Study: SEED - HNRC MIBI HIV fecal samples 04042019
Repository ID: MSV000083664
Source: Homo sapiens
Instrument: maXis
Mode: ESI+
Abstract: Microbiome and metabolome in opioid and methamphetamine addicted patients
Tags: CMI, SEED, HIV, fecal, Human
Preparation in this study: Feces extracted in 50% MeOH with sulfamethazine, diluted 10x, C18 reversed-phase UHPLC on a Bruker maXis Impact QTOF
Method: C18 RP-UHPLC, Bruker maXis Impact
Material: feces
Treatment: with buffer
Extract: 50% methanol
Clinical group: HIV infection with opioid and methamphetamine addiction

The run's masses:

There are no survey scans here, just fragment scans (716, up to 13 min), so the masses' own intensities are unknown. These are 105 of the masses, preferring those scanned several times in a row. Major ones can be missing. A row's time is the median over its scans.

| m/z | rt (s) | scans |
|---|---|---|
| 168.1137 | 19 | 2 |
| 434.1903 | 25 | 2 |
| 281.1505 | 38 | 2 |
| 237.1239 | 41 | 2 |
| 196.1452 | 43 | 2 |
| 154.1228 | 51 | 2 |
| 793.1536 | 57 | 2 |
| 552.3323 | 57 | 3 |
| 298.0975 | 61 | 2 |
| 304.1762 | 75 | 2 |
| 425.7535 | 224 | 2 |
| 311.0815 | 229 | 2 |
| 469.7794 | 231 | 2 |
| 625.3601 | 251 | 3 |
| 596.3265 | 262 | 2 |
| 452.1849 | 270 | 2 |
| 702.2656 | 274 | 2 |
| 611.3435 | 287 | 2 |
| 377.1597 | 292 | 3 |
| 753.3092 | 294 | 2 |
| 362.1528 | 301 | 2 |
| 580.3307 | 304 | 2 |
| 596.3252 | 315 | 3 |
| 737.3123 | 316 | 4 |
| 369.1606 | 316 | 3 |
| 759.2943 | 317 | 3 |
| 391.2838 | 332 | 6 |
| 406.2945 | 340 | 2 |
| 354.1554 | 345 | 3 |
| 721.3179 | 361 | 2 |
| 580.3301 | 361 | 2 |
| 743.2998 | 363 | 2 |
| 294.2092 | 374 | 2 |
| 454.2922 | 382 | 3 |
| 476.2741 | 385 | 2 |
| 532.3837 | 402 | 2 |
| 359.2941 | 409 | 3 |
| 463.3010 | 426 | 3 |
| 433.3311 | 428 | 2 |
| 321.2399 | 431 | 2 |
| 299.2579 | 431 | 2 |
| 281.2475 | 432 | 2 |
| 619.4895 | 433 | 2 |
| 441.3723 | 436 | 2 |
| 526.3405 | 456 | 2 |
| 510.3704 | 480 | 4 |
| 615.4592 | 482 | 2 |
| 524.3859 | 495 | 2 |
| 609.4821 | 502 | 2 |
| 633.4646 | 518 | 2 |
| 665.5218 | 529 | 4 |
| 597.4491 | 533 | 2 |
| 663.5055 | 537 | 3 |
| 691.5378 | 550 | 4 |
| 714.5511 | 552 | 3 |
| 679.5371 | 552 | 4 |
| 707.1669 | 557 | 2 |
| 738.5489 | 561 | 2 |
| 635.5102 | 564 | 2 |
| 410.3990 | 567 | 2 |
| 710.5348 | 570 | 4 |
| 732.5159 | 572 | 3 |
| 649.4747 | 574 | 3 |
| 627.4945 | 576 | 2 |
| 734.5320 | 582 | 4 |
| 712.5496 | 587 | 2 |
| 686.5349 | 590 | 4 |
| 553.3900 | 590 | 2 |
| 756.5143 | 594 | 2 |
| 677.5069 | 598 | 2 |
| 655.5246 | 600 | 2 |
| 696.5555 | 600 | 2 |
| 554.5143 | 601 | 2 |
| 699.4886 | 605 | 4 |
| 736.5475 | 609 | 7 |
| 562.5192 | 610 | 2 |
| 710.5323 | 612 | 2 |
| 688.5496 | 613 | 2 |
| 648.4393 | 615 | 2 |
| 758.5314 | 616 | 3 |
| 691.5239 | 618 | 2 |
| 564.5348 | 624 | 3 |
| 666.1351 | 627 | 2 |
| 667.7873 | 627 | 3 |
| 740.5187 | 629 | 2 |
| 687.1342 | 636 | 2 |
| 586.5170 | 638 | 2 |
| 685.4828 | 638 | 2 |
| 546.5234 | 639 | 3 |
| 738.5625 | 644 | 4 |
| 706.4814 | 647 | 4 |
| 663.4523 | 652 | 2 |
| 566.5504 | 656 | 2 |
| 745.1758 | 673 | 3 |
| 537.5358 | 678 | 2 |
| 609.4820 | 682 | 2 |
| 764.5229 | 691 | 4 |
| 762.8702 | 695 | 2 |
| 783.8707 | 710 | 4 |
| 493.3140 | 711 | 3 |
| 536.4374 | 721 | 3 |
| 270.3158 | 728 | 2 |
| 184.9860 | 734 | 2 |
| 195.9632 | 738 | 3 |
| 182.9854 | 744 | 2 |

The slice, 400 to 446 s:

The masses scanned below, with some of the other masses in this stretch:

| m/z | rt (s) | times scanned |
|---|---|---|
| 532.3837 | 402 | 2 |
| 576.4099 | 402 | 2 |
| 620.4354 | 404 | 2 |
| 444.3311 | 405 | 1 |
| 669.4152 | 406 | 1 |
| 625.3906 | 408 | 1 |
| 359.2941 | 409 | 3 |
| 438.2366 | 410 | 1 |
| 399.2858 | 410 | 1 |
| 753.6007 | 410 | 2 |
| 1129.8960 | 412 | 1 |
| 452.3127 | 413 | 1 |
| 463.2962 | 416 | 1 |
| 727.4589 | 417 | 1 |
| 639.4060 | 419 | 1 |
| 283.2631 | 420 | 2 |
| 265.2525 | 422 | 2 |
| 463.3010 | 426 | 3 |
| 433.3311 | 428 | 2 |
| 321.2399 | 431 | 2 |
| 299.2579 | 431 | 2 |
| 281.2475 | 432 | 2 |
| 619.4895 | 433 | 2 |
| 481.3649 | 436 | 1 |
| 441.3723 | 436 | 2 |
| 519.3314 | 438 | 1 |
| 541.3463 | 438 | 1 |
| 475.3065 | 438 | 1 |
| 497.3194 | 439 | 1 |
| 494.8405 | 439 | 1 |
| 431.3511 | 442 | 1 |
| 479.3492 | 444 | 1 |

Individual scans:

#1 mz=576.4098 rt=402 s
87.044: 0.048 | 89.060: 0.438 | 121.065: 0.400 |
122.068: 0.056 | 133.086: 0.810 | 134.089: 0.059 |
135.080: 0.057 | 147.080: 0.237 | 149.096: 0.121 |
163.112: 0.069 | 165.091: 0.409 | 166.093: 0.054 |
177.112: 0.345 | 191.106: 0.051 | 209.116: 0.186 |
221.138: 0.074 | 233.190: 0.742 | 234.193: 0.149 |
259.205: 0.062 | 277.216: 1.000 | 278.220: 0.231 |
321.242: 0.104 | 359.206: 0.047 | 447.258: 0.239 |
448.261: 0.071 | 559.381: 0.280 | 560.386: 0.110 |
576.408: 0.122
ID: [M+NH4]+ of C30H54O9; best candidate, uncertain: Anapoe-X-114, CC(C)(C)CC(C)(C)c1ccc(OCCOCCOCCOCCOCCOCCOCCOCCO)cc1. (p = 0.51).
Possible structures for C30H54O9 [M+NH4]+ (probability): 0.51 Anapoe-X-114, CC(C)(C)CC(C)(C)c1ccc(OCCOCCOCCOCCOCCOCCOCCOCCO)cc1 | 0.11 CCCCCCCCc1ccc(OCCOCCOCCOCCOCCOCCOCCOCCO)cc1 | 0.38 something else
Peak formulas, by exact mass: 576.408 C30H58NO9+ precursor | 559.381 C30H55O9+ (loss of NH3) | 447.258 C22H39O9+ (loss of C8H19N) | 359.206 C18H31O7+ | 277.216 C18H29O2+ | 259.205 C18H27O+ | 233.190 C16H25O+ | 221.138 C10H21O5+ | 209.116 C12H17O3+ | 191.106 C12H15O2+ | 177.112 C8H17O4+ | 165.091 C10H13O2+ | 163.112 C11H15O+ | 149.096 C10H13O+ | 147.080 C10H11O+ | 135.080 C9H11O+ | 133.086 C6H13O3+ | 121.065 C8H9O+ | 89.060 C4H9O2+ | 87.044 C4H7O2+

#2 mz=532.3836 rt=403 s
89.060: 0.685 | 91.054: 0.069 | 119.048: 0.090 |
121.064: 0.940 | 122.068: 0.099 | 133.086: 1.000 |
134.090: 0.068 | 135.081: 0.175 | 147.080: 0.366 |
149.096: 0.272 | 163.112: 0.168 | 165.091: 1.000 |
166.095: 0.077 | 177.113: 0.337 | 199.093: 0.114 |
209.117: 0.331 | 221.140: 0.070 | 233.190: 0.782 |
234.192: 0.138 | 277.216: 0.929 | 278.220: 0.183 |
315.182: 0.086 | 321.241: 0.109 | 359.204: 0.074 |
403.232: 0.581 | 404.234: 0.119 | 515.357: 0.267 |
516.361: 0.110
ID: [M+NH4]+ of C28H50O8, probably CC(C)(C)CC(C)(C)c1ccc(OCCOCCOCCOCCOCCOCCOCCO)cc1. (p = 0.76). Likely class: Benzene and substituted derivatives.
Possible structures for C28H50O8 [M+NH4]+ (probability): 0.76 CC(C)(C)CC(C)(C)c1ccc(OCCOCCOCCOCCOCCOCCOCCO)cc1 | 0.24 something else
Peak formulas, by exact mass: 515.357 C28H51O8+ (loss of NH3) | 403.232 C20H35O8+ (*c1ccc(OCCOCCOCCOCCOCCOCCOCCO)cc1) | 315.182 C16H27O6+ | 277.216 C18H29O2+ (*CCOCCOc1ccc(C(C)(C)CC(C)(C)C)cc1) | 233.190 C16H25O+ (*CCOc1ccc(C(C)(C)CC(C)(C)C)cc1) | 209.117 C12H17O3+ | 165.091 C10H13O2+ | 163.112 C11H15O+ | 149.096 C10H13O+ | 147.080 C10H11O+ | 135.081 C9H11O+ | 121.064 C8H9O+ | 119.048 C8H7O+ | 91.054 C7H7+

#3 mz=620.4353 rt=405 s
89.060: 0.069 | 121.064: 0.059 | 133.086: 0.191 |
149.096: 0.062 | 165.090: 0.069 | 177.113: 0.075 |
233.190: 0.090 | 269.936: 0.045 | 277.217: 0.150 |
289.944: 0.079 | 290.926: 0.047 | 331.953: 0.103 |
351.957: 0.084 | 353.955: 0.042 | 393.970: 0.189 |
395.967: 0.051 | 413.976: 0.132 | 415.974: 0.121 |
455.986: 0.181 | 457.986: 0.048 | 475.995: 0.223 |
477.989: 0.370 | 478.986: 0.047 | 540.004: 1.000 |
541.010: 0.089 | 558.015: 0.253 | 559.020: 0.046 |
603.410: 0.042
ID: The ion is C32H62NO10+. A better scan would help confirm this. Much of the strong signal is not assigned to this ion.

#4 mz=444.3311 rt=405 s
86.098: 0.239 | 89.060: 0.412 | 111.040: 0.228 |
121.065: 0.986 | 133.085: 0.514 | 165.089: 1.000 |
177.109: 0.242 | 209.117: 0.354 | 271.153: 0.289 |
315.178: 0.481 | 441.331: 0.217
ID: The ion is C24H46NO6+. A better scan would help confirm this.

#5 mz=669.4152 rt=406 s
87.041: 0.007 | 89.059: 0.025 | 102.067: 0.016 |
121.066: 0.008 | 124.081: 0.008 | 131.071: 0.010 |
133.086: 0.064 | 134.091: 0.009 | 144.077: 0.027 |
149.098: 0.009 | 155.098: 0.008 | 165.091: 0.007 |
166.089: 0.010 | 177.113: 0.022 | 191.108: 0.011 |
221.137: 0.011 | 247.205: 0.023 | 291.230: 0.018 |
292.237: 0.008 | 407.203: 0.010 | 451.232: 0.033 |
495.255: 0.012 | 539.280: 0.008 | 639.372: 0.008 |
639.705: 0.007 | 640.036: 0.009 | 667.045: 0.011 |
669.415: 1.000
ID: Tentative composition C34H62NaO11+. Another ion of the same compound would help confirm this. (p = 0.73).
Peak formulas, by exact mass: 669.415 C34H62NaO11+ precursor | 639.372 C32H56NaO11+ (loss of C2H6) | 539.280 C26H44NaO10+ (loss of C8H18O) | 495.255 C24H40NaO9+ (loss of C10H22O2) | 451.232 C22H36NaO8+ | 407.203 C20H32NaO7+ | 247.205 C17H27O+ | 221.137 C10H21O5+ | 177.113 C8H17O4+ | 165.091 C10H13O2+ | 133.086 C6H13O3+ | 89.059 C4H9O2+

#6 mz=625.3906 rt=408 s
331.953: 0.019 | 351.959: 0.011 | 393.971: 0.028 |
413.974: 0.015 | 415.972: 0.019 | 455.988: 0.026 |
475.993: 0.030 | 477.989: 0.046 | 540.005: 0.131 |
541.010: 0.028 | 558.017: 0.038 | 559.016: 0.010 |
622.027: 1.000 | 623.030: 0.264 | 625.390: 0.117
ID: The ion is C32H58NaO10+. Another ion of the same compound would help confirm this. Much of the strong signal is not assigned to this ion.

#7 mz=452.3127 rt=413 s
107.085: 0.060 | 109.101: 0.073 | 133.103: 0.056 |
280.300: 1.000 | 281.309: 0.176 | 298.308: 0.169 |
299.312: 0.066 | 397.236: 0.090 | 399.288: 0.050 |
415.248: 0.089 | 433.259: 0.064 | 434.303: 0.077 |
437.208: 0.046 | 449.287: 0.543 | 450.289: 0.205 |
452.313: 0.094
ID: Tentative composition C22H47NO6P+. (p = 0.83).
Peak formulas, by exact mass: 452.313 C22H47NO6P+ precursor | 434.303 C22H45NO5P+ (loss of H2O) | 399.288 C19H44O6P+ (loss of C3H3N) | 280.300 C19H38N+ (loss of C3H9O6P) | 109.101 C8H13+ | 107.085 C8H11+

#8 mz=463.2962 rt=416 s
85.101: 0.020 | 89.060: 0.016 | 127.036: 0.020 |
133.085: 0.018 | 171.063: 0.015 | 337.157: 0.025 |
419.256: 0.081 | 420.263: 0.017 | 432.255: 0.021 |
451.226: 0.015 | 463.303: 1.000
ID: Precursor loses CH5N to 432.255. Low-mass fragments fit 89.060 C4H9O2+, 85.101 C6H13+. Often a marker: 89.060 (polyethylene glycol unit); isomers are possible.

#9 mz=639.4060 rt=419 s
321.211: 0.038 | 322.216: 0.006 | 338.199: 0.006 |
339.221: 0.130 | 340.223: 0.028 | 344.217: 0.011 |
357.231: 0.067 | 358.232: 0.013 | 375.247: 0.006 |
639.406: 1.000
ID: The ion is C33H60NaO10+. Another ion of the same compound would help confirm this.

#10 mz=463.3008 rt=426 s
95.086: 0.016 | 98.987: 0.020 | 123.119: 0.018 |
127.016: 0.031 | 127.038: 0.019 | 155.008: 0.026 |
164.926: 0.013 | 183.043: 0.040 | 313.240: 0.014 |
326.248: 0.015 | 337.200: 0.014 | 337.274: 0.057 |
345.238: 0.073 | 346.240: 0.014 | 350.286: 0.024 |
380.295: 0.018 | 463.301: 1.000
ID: Tentative composition C25H44NaO6+. A better scan would help confirm this.

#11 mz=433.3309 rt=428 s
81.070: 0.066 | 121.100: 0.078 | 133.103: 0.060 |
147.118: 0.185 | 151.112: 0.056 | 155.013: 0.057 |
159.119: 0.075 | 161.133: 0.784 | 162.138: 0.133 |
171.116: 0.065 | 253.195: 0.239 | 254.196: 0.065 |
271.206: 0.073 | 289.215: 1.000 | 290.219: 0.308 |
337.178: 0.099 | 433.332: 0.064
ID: Likely Chlorogenin, CC1CCC2(OC1)OC1CC3C4CC(O)C5CC(O)CCC5(C)C4CCC3(C)C1C2C or a close isomer (C27H44O4, [M+H]+). (p = 0.84).
Peak formulas, by exact mass: 433.332 C27H45O4+ precursor | 289.215 C19H29O2+ (loss of C8H16O2) | 271.206 C19H27O+ (loss of C8H18O3) | 171.116 C13H15+ | 161.133 C12H17+ | 151.112 C10H15O+ | 147.118 C11H15+ | 121.100 C9H13+ | 81.070 C6H9+

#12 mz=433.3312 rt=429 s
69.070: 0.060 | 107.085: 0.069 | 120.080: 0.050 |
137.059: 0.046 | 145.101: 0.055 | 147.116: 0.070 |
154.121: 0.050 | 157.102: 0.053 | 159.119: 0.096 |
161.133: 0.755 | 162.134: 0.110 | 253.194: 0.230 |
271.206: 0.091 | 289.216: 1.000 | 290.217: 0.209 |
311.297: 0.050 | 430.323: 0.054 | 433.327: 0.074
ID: Likely Chlorogenin, CC1CCC2(OC1)OC1CC3C4CC(O)C5CC(O)CCC5(C)C4CCC3(C)C1C2C or a close isomer (C27H44O4, [M+H]+). (p = 0.84).
Peak formulas, by exact mass: 433.327 C27H45O4+ precursor | 289.216 C19H29O2+ (loss of C8H16O2) | 271.206 C19H27O+ (loss of C8H18O3) | 161.133 C12H17+ | 157.102 C12H13+ | 145.101 C11H13+ | 137.059 C8H9O2+ | 107.085 C8H11+ | 69.070 C5H9+

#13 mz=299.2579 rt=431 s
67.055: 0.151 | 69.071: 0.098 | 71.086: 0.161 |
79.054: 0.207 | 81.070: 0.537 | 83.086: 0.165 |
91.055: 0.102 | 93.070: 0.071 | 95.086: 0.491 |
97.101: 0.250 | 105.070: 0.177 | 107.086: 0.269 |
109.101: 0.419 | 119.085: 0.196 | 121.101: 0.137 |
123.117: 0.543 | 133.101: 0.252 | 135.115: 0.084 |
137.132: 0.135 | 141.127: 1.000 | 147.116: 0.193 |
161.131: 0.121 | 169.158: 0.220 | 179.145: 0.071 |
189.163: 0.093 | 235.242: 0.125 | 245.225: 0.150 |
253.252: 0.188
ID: [M+H]+ of C18H34O3; best candidate, uncertain: 10-Oxooctadecanoic acid, CCCCCCCCC(=O)CCCCCCCCC(=O)O. (p = 0.65).
Possible structures for C18H34O3 [M+H]+ (probability): 0.65 10-Oxooctadecanoic acid, CCCCCCCCC(=O)CCCCCCCCC(=O)O | 0.35 something else
Peak formulas, by exact mass: 253.252 C17H33O+ (loss of CH2O2) | 245.225 C18H29+ (loss of 3 H2O) | 235.242 C17H31+ (loss of CH2O2 + H2O) | 169.158 C11H21O+ (loss of C7H14O2) | 147.116 C11H15+ | 141.127 C9H17O+ (loss of C9H18O2) | 137.132 C10H17+ (loss of C8H18O3) | 133.101 C10H13+ | 123.117 C9H15+ (loss of C9H20O3) | 121.101 C9H13+ | 119.085 C9H11+ | 109.101 C8H13+ (loss of C10H22O3) | 107.086 C8H11+ | 105.070 C8H9+ | 97.101 C7H13+ | 95.086 C7H11+ | 93.070 C7H9+ | 91.055 C7H7+ | 83.086 C6H11+ | 81.070 C6H9+ | 79.054 C6H7+ | 71.086 C5H11+ | 67.055 C5H7+

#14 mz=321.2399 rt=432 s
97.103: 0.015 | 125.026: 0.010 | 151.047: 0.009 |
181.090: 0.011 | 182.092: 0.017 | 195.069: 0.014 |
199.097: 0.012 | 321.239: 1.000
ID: Comes out with scan 13, and together they fit one molecule, C18H34O3, as [M+H]+ there and [M+Na]+ here. The ion is then C18H34NaO3+.

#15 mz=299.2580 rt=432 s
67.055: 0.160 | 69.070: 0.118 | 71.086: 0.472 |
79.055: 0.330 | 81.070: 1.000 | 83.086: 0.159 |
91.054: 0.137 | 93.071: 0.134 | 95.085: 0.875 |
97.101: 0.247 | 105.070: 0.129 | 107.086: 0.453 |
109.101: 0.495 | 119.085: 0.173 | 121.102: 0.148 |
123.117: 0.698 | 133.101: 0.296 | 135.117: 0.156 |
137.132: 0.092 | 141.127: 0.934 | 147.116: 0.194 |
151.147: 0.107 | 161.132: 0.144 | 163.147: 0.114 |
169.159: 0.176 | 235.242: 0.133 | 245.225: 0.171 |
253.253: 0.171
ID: [M+H]+ of C18H34O3; best candidate, uncertain: 10-Oxooctadecanoic acid, CCCCCCCCC(=O)CCCCCCCCC(=O)O. (p = 0.65).
Possible structures for C18H34O3 [M+H]+ (probability): 0.65 10-Oxooctadecanoic acid, CCCCCCCCC(=O)CCCCCCCCC(=O)O | 0.35 something else
Peak formulas, by exact mass: 253.253 C17H33O+ (loss of CH2O2) | 235.242 C17H31+ (loss of CH2O2 + H2O) | 169.159 C11H21O+ (loss of C7H14O2) | 163.147 C12H19+ | 161.132 C12H17+ | 151.147 C11H19+ (loss of C7H16O3) | 147.116 C11H15+ | 141.127 C9H17O+ (loss of C9H18O2) | 137.132 C10H17+ (loss of C8H18O3) | 135.117 C10H15+ | 133.101 C10H13+ | 123.117 C9H15+ (loss of C9H20O3) | 121.102 C9H13+ | 119.085 C9H11+ | 109.101 C8H13+ (loss of C10H22O3) | 107.086 C8H11+ | 105.070 C8H9+ | 97.101 C7H13+ | 95.085 C7H11+ | 91.054 C7H7+ | 83.086 C6H11+ | 81.070 C6H9+ | 79.055 C6H7+ | 71.086 C5H11+ | 69.070 C5H9+ | 67.055 C5H7+

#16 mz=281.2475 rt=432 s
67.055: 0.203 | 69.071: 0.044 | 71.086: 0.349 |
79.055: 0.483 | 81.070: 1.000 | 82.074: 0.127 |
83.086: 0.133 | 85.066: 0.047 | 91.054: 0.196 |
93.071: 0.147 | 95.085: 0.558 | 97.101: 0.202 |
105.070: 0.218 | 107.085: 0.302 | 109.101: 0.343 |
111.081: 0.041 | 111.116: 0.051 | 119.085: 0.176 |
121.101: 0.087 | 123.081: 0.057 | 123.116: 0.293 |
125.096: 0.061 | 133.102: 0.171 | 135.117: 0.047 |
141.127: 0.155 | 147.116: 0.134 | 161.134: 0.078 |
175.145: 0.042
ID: Comes out with scan 13, and together they fit one molecule, C18H34O3, as [M+H]+ there and [M+H-H2O]+ here. Tentatively the lipid FA 18:1;O (C18H34O3, [M+H-H2O]+). (p = 0.57).
Peak formulas, by exact mass: 141.127 C9H17O+ (loss of C9H16O) | 135.117 C10H15+ (loss of C8H18O2) | 133.102 C10H13+ | 125.096 C8H13O+ (loss of C10H20O) | 123.116 C9H15+ (loss of C9H18O2) | 123.081 C8H11O+ (loss of C10H22O) | 121.101 C9H13+ (loss of C9H20O2) | 119.085 C9H11+ | 111.116 C8H15+ (loss of C10H18O2) | 111.081 C7H11O+ (loss of C11H22O) | 109.101 C8H13+ (loss of C10H20O2) | 107.085 C8H11+ (loss of C10H22O2) | 105.070 C8H9+ | 97.101 C7H13+ (loss of C11H20O2) | 95.085 C7H11+ (loss of C11H22O2) | 93.071 C7H9+ (loss of C11H24O2) | 91.054 C7H7+ | 83.086 C6H11+ (loss of C12H22O2) | 81.070 C6H9+ | 79.055 C6H7+ | 71.086 C5H11+ | 67.055 C5H7+

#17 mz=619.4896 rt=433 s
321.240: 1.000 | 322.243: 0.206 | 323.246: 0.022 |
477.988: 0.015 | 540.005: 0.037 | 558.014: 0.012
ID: Comes out with scan 13, and the two masses fit one molecule, C18H34O3, as [M+H]+ there and [2M+Na]+ here. That would make the ion C36H68NaO6+.
Peak formulas, by exact mass: 321.240 C18H34NaO3+

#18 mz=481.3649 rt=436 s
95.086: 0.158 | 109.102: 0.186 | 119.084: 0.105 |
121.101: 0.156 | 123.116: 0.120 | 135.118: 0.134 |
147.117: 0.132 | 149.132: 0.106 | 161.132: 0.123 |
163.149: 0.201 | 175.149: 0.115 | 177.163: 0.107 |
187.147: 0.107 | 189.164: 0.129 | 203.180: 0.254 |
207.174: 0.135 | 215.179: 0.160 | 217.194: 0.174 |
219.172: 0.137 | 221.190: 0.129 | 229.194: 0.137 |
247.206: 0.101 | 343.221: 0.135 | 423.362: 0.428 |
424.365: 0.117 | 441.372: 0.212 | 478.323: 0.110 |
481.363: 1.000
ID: C30H50NaO3+; most likely C30H50O3 as [M+Na]+. No structure assigned. (p = 0.85).
Peak formulas, by exact mass: 481.363 C30H50NaO3+ precursor | 247.206 C17H27O+ | 221.190 C15H25O+ | 219.172 C13H24NaO+ | 217.194 C16H25+ | 215.179 C16H23+ | 207.174 C14H23O+ | 203.180 C15H23+ | 189.164 C14H21+ | 177.163 C13H21+ | 175.149 C13H19+ | 163.149 C12H19+ | 161.132 C12H17+ | 149.132 C11H17+ | 147.117 C11H15+ | 123.116 C9H15+ | 121.101 C9H13+ | 109.102 C8H13+ | 95.086 C7H11+

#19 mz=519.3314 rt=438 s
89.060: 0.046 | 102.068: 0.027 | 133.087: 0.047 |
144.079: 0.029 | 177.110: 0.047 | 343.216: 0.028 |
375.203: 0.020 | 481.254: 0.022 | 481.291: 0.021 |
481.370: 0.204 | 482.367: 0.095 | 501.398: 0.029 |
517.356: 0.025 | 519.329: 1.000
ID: Tentative composition C30H47O7+. This spectrum alone may not be enough to confirm it.

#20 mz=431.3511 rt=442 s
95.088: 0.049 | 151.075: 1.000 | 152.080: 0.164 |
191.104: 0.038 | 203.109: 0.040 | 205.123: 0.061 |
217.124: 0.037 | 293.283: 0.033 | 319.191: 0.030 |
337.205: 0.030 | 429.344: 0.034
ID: C28H47O3+; most likely C28H46O3 as [M+H]+. No structure assigned. A better scan would help confirm this. (p = 0.79).
Possible structures for C28H46O3 [M+H]+ (probability): 0.07 Cc1c(O)cc2c(c1C)OC(C)(C(=O)CCC(C)CCCC(C)CCCC(C)C)CC2 (in silico) | 0.04 Cc1c(O)cc2c(c1C)OC(C)(CCCC(C)CCCC(C)CCCC(C)C)CC2=O | 0.89 something else
Peak formulas, by exact mass: 205.123 C13H17O2+ | 151.075 C9H11O2+

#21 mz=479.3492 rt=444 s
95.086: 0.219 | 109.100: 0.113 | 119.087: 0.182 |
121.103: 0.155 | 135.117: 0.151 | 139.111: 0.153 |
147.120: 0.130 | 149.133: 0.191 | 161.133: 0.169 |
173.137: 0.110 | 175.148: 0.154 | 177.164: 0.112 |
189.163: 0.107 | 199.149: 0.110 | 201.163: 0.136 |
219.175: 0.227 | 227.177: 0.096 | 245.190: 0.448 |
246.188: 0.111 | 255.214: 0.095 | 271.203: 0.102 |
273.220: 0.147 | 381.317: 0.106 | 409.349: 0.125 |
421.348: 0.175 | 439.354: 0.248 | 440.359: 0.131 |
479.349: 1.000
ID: Low-mass fragments fit 161.133 C12H17+, 149.133 C11H17+, 135.117 C10H15+, 95.086 C7H11+.

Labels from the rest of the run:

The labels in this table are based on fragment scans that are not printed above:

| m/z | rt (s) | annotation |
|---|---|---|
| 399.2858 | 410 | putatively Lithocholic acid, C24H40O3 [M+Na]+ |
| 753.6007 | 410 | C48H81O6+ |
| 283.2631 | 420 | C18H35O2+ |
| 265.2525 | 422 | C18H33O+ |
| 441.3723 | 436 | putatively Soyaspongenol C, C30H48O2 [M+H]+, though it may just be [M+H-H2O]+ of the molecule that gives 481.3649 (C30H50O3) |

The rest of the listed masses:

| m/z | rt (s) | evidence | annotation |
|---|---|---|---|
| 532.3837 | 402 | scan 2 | likely CC(C)(C)CC(C)(C)c1ccc(OCCOCCOCCOCCOCCOCCOCCO)cc1, C28H50O8 [M+NH4]+, usually a lab contaminant |
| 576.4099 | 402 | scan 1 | tentatively Anapoe-X-114, C30H54O9 [M+NH4]+, usually a lab contaminant |
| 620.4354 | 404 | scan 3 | probably C32H62NO10+ (the spectrum may be mixed) |
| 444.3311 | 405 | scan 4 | probably C24H46NO6+ |
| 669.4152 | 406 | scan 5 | tentatively C34H62NaO11+ |
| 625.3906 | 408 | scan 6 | probably C32H58NaO10+ (the spectrum may be mixed) |
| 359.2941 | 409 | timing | probably [M+H-H2O]+ of the molecule that gives 399.2858 (putatively Lithocholic acid) |
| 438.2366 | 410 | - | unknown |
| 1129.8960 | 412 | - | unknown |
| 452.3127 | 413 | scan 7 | tentatively C22H47NO6P+ |
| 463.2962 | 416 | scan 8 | unknown |
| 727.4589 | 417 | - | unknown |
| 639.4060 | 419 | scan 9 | probably C33H60NaO10+ |
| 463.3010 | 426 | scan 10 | tentatively C25H44NaO6+ |
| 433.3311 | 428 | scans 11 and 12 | likely Chlorogenin or an isomer, C27H44O4 [M+H]+ |
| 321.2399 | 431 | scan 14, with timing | probably [M+Na]+ of the molecule that gives 299.2579 (tentatively 10-Oxooctadecanoic acid) |
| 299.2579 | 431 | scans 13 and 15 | tentatively 10-Oxooctadecanoic acid, C18H34O3 [M+H]+ |
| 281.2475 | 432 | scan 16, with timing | probably [M+H-H2O]+ of the molecule that gives 299.2579 (tentatively 10-Oxooctadecanoic acid) |
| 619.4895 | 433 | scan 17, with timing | probably [2M+Na]+ of the molecule that gives 299.2579 (tentatively 10-Oxooctadecanoic acid) |
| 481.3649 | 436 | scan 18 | probably C30H50O3 [M+Na]+ |
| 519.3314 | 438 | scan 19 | tentatively C30H47O7+ |
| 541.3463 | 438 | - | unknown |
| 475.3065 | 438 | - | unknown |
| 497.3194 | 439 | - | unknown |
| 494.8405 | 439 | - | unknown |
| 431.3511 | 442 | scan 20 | probably C28H46O3 [M+H]+ |
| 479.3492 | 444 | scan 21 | unknown |

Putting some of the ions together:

- At 410 s, 2 masses probably come from one molecule, putatively Lithocholic acid (C24H40O3): 399.2858 [M+Na]+ and 359.2941 [M+H-H2O]+.
- At 431 s, 4 masses probably come from one molecule, tentatively 10-Oxooctadecanoic acid (C18H34O3): 299.2579 [M+H]+, 321.2399 [M+Na]+, 281.2475 [M+H-H2O]+ and 619.4895 [2M+Na]+.